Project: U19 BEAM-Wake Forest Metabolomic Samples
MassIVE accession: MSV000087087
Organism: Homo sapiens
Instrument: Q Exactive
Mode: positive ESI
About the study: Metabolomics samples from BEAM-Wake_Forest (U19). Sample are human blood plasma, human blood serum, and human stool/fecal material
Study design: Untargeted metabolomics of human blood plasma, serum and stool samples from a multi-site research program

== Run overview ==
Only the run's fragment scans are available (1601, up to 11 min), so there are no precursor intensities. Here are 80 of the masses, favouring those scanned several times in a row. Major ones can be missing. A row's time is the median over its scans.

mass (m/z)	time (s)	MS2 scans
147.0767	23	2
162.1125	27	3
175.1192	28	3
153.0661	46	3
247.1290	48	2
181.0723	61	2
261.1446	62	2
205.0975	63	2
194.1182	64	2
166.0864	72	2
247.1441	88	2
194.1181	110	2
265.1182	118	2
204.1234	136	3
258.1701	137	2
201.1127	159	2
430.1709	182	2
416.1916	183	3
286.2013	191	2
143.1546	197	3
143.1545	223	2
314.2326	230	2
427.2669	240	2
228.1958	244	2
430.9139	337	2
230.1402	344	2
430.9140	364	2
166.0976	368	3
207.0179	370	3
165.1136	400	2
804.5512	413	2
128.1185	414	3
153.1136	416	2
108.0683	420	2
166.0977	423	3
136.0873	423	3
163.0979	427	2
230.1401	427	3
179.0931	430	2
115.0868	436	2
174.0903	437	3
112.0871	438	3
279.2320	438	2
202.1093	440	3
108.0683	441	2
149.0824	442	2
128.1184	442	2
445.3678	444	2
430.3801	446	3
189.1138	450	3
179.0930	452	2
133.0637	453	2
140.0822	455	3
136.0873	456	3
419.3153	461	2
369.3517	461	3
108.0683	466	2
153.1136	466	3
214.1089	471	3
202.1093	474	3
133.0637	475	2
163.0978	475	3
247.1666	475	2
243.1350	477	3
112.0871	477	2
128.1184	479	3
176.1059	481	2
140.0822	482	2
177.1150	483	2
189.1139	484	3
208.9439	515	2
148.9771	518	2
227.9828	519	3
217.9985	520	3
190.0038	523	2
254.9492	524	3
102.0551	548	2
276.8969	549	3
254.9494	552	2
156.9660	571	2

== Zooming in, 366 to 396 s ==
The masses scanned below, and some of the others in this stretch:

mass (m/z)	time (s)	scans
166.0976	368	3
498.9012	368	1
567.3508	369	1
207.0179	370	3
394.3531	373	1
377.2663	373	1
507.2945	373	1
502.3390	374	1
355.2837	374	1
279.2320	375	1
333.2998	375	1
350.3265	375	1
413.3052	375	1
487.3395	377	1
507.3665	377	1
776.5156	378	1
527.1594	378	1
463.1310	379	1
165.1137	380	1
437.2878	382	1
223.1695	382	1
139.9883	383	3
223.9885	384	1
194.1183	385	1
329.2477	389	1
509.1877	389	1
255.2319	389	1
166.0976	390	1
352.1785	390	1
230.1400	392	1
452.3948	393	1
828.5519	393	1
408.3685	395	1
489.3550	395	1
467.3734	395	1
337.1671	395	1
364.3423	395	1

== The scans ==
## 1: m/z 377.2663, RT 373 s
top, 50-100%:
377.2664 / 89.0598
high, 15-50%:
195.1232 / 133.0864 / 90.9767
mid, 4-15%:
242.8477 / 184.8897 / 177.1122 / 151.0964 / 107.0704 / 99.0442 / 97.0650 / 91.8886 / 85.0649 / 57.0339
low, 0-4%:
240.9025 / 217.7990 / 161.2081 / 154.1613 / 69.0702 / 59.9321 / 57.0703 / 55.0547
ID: C21H38NaO4+; most likely C21H38O4 as [M+Na]+. No structure assigned. This ion alone may not settle the call. Estimated probability 0.77.
Peaks:
55.0547: C4H7+
57.0339: C3H5O+
69.0702: C5H9+
85.0649: C5H9O+
97.0650: C6H9O+
99.0442: C5H7O2+
107.0704: C4H11O3+
151.0964: C6H15O4+
377.2664: C21H38NaO4+ precursor

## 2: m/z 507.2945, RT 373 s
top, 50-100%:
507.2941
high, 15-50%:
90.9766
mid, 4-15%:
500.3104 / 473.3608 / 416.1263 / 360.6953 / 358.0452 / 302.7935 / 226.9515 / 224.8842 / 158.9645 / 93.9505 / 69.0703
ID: Tentative composition C26H44NaO8+. This ion alone may not settle the call.

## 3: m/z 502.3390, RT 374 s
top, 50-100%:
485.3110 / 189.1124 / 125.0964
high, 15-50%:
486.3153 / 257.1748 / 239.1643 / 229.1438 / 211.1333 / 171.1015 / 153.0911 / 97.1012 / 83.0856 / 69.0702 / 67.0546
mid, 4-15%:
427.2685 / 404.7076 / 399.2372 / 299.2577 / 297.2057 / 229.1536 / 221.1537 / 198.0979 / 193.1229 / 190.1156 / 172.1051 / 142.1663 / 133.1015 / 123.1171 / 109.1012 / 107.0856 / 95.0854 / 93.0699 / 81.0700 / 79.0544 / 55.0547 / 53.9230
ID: C26H48NO8+; most likely C26H44O8 as [M+NH4]+. No structure assigned. Estimated probability 0.89.
Peaks:
55.0547: C4H7+
67.0546: C5H7+
69.0702: C5H9+
79.0544: C6H7+
81.0700: C6H9+
83.0856: C6H11+
93.0699: C7H9+
95.0854: C7H11+
97.1012: C7H13+
107.0856: C8H11+
109.1012: C8H13+
123.1171: C9H15+
125.0964: C8H13O+
133.1015: C10H13+
153.0911: C9H13O2+
171.1015: C9H15O3+
189.1124: C9H17O4+
193.1229: C12H17O2+
198.0979: C6H16NO6+
211.1333: C12H19O3+
221.1537: C14H21O2+
229.1438: C12H21O4+
239.1643: C14H23O3+
257.1748: C14H25O4+
297.2057: C17H29O4+
299.2577: C18H35O3+
399.2372: C21H35O7+
427.2685: C23H39O7+ (C3H9NO lost)
485.3110: C26H45O8+ (NH3 lost)

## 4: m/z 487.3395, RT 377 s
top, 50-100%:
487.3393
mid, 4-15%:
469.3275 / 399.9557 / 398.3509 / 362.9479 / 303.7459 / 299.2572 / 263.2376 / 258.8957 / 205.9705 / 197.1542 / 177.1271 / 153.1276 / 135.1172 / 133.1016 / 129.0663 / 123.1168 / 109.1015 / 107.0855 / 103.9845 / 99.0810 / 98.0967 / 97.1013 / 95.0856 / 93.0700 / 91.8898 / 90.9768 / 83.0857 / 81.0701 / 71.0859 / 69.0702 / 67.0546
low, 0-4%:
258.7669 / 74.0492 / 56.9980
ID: Tentative composition C25H52KO6+. This ion alone may not settle the call. Estimated probability 0.57.
Peaks:
56.9980: C2HO2+
67.0546: C5H7+
69.0702: C5H9+
71.0859: C5H11+
81.0701: C6H9+
83.0857: C6H11+
93.0700: C7H9+
95.0856: C7H11+
97.1013: C7H13+
99.0810: C6H11O+
107.0855: C8H11+
109.1015: C8H13+
123.1168: C9H15+
133.1016: C10H13+
135.1172: C10H15+
153.1276: C10H17O+
177.1271: C12H17O+
197.1542: C12H21O2+
263.2376: C18H31O+
487.3393: C25H52KO6+ precursor

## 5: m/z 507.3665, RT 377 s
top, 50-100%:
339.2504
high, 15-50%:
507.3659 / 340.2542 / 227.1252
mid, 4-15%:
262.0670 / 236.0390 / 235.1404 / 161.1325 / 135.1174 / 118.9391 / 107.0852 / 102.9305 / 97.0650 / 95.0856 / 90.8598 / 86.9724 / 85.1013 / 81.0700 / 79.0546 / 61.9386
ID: Tentative composition C30H51O6+. This ion alone may not settle the call.

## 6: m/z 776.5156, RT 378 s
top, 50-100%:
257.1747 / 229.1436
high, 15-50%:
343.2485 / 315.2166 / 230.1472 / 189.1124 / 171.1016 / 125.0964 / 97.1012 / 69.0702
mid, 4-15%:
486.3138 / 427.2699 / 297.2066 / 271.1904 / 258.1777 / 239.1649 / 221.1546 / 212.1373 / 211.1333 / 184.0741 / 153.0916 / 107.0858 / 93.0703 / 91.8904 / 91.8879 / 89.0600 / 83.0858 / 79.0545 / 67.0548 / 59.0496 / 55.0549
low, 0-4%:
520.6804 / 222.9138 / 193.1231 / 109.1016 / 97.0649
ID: C40H74NO13+; most likely C40H70O13 as [M+NH4]+. No structure assigned. Estimated probability 0.78.
Peaks:
55.0549: C4H7+
59.0496: C3H7O+
67.0548: C5H7+
69.0702: C5H9+
79.0545: C6H7+
83.0858: C6H11+
89.0600: C4H9O2+
93.0703: C7H9+
97.1012: C7H13+
107.0858: C8H11+
125.0964: C8H13O+
153.0916: C9H13O2+
171.1016: C9H15O3+
189.1124: C9H17O4+
211.1333: C12H19O3+
221.1546: C14H21O2+
229.1436: C12H21O4+
239.1649: C14H23O3+
257.1747: C14H25O4+
271.1904: C15H27O4+
297.2066: C17H29O4+
315.2166: C17H31O5+
343.2485: C19H35O5+
427.2699: C23H39O7+

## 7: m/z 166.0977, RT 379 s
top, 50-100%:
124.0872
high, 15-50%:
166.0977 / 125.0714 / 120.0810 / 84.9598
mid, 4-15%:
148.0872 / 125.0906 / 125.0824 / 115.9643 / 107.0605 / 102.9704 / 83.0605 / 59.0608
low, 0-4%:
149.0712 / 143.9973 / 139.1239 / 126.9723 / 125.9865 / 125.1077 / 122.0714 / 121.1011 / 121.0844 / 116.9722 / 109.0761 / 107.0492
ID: C8H12N3O+; most likely C8H11N3O as [M+H]+. No structure assigned. Estimated probability 0.85.
Chance of each structure for C8H11N3O [M+H]+:
N-(2,4-diaminophenyl)acetamide, CC(=O)Nc1ccc(N)cc1N 0.08
CC(=O)Nc1cnc(C)nc1C (in silico) 0.05
N-(2,5-dimethylpyrimidin-4-yl)acetamide, CC(=O)Nc1nc(C)ncc1C (in silico) 0.03
not listed 0.84
Peaks:
59.0608: C2H7N2+
83.0605: C4H7N2+ (C4H5NO lost)
107.0605: C6H7N2+ (C2H5NO lost)
124.0872: C6H10N3+ (C2H2O lost)
125.0714: C6H9N2O+ (C2H3N lost)
148.0872: C8H10N3+ (H2O lost)
166.0977: C8H12N3O+ precursor

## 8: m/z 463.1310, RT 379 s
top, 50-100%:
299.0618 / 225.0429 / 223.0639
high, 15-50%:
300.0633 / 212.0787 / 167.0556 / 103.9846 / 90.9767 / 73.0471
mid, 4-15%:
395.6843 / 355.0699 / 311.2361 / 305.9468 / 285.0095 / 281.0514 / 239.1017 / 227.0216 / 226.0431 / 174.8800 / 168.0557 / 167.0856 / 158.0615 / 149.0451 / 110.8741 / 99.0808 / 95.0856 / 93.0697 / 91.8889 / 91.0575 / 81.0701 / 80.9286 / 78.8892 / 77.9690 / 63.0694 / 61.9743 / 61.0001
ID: By mass alone: 168.0557 C10H6N3+, 149.0451 C5H9O5+, 99.0808 C6H11O+, 95.0856 C7H11+, 93.0697 C7H9+, 81.0701 C6H9+. No confident formula. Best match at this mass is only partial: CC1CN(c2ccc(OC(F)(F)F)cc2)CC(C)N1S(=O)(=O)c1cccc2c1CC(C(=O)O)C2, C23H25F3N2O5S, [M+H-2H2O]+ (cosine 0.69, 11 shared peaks).

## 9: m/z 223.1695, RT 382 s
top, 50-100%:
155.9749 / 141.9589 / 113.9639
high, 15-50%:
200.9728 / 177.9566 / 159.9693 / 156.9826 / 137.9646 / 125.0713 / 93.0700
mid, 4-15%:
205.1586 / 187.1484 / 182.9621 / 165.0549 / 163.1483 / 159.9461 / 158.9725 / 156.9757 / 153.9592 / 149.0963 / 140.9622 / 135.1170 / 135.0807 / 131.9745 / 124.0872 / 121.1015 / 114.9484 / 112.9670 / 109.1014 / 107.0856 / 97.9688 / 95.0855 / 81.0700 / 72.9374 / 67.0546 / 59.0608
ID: C14H23O2+; most likely C14H22O2 as [M+H]+. No structure assigned. Much of the strong signal is not assigned to this ion.

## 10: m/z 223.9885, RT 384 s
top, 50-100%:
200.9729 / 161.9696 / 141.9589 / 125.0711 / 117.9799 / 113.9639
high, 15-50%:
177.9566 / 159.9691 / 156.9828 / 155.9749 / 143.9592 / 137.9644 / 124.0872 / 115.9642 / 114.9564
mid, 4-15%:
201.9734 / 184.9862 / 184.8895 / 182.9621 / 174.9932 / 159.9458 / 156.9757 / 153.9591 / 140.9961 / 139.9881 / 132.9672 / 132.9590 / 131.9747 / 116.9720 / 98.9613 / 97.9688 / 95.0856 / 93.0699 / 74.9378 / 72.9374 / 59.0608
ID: Reads as inorganic or metal-containing ion. Estimated probability 0.80.

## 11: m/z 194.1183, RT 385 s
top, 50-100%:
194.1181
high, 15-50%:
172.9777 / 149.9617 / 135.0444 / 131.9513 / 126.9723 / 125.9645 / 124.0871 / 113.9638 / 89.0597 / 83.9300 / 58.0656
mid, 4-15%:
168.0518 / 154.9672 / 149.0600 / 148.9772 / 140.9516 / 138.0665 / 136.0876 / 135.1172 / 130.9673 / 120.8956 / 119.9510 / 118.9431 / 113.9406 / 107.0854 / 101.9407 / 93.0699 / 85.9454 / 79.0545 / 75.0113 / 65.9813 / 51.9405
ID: Tentative composition C11H16NO2+. This spectrum alone may not be enough to confirm it.

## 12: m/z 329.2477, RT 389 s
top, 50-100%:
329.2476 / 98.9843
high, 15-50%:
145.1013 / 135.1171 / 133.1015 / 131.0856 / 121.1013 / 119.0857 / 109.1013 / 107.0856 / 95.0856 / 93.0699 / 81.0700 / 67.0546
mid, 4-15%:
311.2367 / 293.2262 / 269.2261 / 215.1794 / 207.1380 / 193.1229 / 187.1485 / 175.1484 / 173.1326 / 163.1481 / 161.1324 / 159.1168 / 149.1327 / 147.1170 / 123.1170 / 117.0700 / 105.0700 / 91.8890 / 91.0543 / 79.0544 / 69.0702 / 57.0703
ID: The ion is C22H33O2+. Estimated probability 1.00.
Peaks:
57.0703: C4H9+
67.0546: C5H7+
69.0702: C5H9+
79.0544: C6H7+
81.0700: C6H9+
91.0543: C7H7+
93.0699: C7H9+
95.0856: C7H11+
105.0700: C8H9+
107.0856: C8H11+
109.1013: C8H13+
117.0700: C9H9+
119.0857: C9H11+
121.1013: C9H13+
123.1170: C9H15+
131.0856: C10H11+
133.1015: C10H13+
135.1171: C10H15+
145.1013: C11H13+
147.1170: C11H15+
149.1327: C11H17+
159.1168: C12H15+
161.1324: C12H17+
163.1481: C12H19+
173.1326: C13H17+
175.1484: C13H19+
187.1485: C14H19+
193.1229: C12H17O2+
207.1380: C13H19O2+
215.1794: C16H23+
269.2261: C20H29+ (C2H4O2 lost)
293.2262: C22H29+ (2 H2O lost)
311.2367: C22H31O+ (H2O lost)
329.2476: C22H33O2+ precursor

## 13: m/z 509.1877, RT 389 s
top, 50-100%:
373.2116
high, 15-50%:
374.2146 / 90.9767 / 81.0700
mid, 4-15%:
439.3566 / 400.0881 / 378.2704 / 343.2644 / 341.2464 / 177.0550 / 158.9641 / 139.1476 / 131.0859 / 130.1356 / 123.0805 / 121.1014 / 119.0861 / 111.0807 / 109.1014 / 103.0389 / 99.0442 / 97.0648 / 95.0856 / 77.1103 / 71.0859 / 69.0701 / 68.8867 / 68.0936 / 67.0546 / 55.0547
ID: By mass alone: 131.0859 C10H11+, 123.0805 C8H11O+, 121.1014 C9H13+, 119.0861 C9H11+, 109.1014 C8H13+, 103.0389 C4H7O3+, 99.0442 C5H7O2+, 97.0648 C6H9O+, 95.0856 C7H11+, 81.0700 C6H9+, 71.0859 C5H11+, 69.0701 C5H9+, 55.0547 C4H7+. No confident formula. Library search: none.

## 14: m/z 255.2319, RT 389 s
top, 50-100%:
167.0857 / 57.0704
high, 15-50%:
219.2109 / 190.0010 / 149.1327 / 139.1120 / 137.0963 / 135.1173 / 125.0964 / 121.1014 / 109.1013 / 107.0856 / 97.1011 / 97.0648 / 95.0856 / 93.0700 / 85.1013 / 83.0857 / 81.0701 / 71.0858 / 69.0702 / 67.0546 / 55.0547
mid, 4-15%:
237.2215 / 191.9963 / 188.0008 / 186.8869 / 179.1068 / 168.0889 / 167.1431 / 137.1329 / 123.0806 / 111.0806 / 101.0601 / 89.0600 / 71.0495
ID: The ion is C16H31O2+. Estimated probability 1.00.
Peaks:
55.0547: C4H7+
57.0704: C4H9+
67.0546: C5H7+
69.0702: C5H9+
71.0495: C4H7O+
71.0858: C5H11+
81.0701: C6H9+
83.0857: C6H11+
85.1013: C6H13+
93.0700: C7H9+
95.0856: C7H11+
97.0648: C6H9O+
97.1011: C7H13+
101.0601: C5H9O2+
107.0856: C8H11+
109.1013: C8H13+
111.0806: C7H11O+
121.1014: C9H13+
123.0806: C8H11O+
125.0964: C8H13O+
135.1173: C10H15+
137.0963: C9H13O+
137.1329: C10H17+
139.1120: C9H15O+
167.1431: C11H19O+ (C5H12O lost)
219.2109: C16H27+ (2 H2O lost)
237.2215: C16H29O+ (H2O lost)

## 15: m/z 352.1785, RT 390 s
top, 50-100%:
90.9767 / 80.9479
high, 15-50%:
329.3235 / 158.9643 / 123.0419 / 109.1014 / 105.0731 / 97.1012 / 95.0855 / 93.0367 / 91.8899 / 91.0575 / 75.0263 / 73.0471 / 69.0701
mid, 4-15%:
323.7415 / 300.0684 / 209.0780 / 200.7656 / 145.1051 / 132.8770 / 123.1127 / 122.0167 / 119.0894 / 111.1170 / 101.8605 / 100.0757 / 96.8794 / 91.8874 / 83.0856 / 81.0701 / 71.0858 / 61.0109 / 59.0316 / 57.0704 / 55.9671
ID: Reads as metal adduct ion. A better scan would help confirm this. Estimated probability 0.73.

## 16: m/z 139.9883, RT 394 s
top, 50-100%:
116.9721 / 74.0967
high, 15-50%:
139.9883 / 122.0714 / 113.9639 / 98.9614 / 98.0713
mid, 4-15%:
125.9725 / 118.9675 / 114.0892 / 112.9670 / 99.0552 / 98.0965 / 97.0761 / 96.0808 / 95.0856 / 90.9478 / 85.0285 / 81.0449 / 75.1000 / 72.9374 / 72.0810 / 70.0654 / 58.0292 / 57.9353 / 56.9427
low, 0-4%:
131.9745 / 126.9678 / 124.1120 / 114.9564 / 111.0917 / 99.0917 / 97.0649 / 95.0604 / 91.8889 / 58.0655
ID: Reads as inorganic or metal-containing ion. A better scan would help confirm this. Estimated probability 0.78.

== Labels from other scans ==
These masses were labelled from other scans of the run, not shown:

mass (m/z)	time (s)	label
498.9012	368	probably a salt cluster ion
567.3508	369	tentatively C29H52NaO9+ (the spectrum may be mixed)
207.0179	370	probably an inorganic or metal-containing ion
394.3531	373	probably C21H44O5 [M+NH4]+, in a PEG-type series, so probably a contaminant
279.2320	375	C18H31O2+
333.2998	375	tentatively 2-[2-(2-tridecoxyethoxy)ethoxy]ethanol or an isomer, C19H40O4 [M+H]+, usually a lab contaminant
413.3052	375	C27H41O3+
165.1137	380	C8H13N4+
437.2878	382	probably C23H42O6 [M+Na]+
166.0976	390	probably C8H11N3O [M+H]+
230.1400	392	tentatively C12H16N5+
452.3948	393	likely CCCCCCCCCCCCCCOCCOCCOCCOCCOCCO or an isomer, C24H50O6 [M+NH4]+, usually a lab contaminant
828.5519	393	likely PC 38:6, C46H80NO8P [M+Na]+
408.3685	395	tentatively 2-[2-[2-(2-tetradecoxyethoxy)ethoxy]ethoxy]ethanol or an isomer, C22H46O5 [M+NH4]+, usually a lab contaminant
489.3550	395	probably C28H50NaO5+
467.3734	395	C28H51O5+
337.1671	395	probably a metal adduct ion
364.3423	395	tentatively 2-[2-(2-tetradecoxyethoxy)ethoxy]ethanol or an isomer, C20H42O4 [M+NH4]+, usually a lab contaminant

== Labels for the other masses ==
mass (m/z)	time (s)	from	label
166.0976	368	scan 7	probably C8H11N3O [M+H]+
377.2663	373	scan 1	probably C21H38O4 [M+Na]+
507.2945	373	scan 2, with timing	probably [M+Na]+ of the molecule that gives 502.3390 (C26H44O8)
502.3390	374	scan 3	probably C26H44O8 [M+NH4]+
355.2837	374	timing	probably [M+H]+ of the molecule that gives 377.2663 (C21H38O4)
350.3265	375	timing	probably [M+NH4]+ of the molecule that gives 333.2998 (tentatively 2-[2-(2-tridecoxyethoxy)ethoxy]ethanol or an isomer), usually a lab contaminant
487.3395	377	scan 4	tentatively C25H52KO6+
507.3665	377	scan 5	tentatively C30H51O6+
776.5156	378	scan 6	probably C40H70O13 [M+NH4]+
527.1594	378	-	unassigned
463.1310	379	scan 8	unassigned
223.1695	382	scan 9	probably C14H22O2 [M+H]+ (the spectrum may be mixed)
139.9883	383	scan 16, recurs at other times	probably an inorganic or metal-containing ion (perhaps background, or a peak's tail)
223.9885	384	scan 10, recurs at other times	probably an inorganic or metal-containing ion (perhaps background, or a peak's tail)
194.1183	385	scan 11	tentatively C11H16NO2+
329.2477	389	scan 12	C22H33O2+
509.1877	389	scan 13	unassigned
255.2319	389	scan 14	C16H31O2+
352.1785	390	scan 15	probably a metal adduct ion

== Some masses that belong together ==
- At 373 s, 2 masses probably come from one molecule, C21H38O4: 377.2663 [M+Na]+ and 355.2837 [M+H]+.
- At 374 s, 2 masses probably come from one molecule, C26H44O8: 502.3390 [M+NH4]+ and 507.2945 [M+Na]+.
- At 375 s, 2 masses probably come from one molecule, tentatively 2-[2-(2-tridecoxyethoxy)ethoxy]ethanol or an isomer (C19H40O4), usually a lab contaminant: 333.2998 [M+H]+ and 350.3265 [M+NH4]+.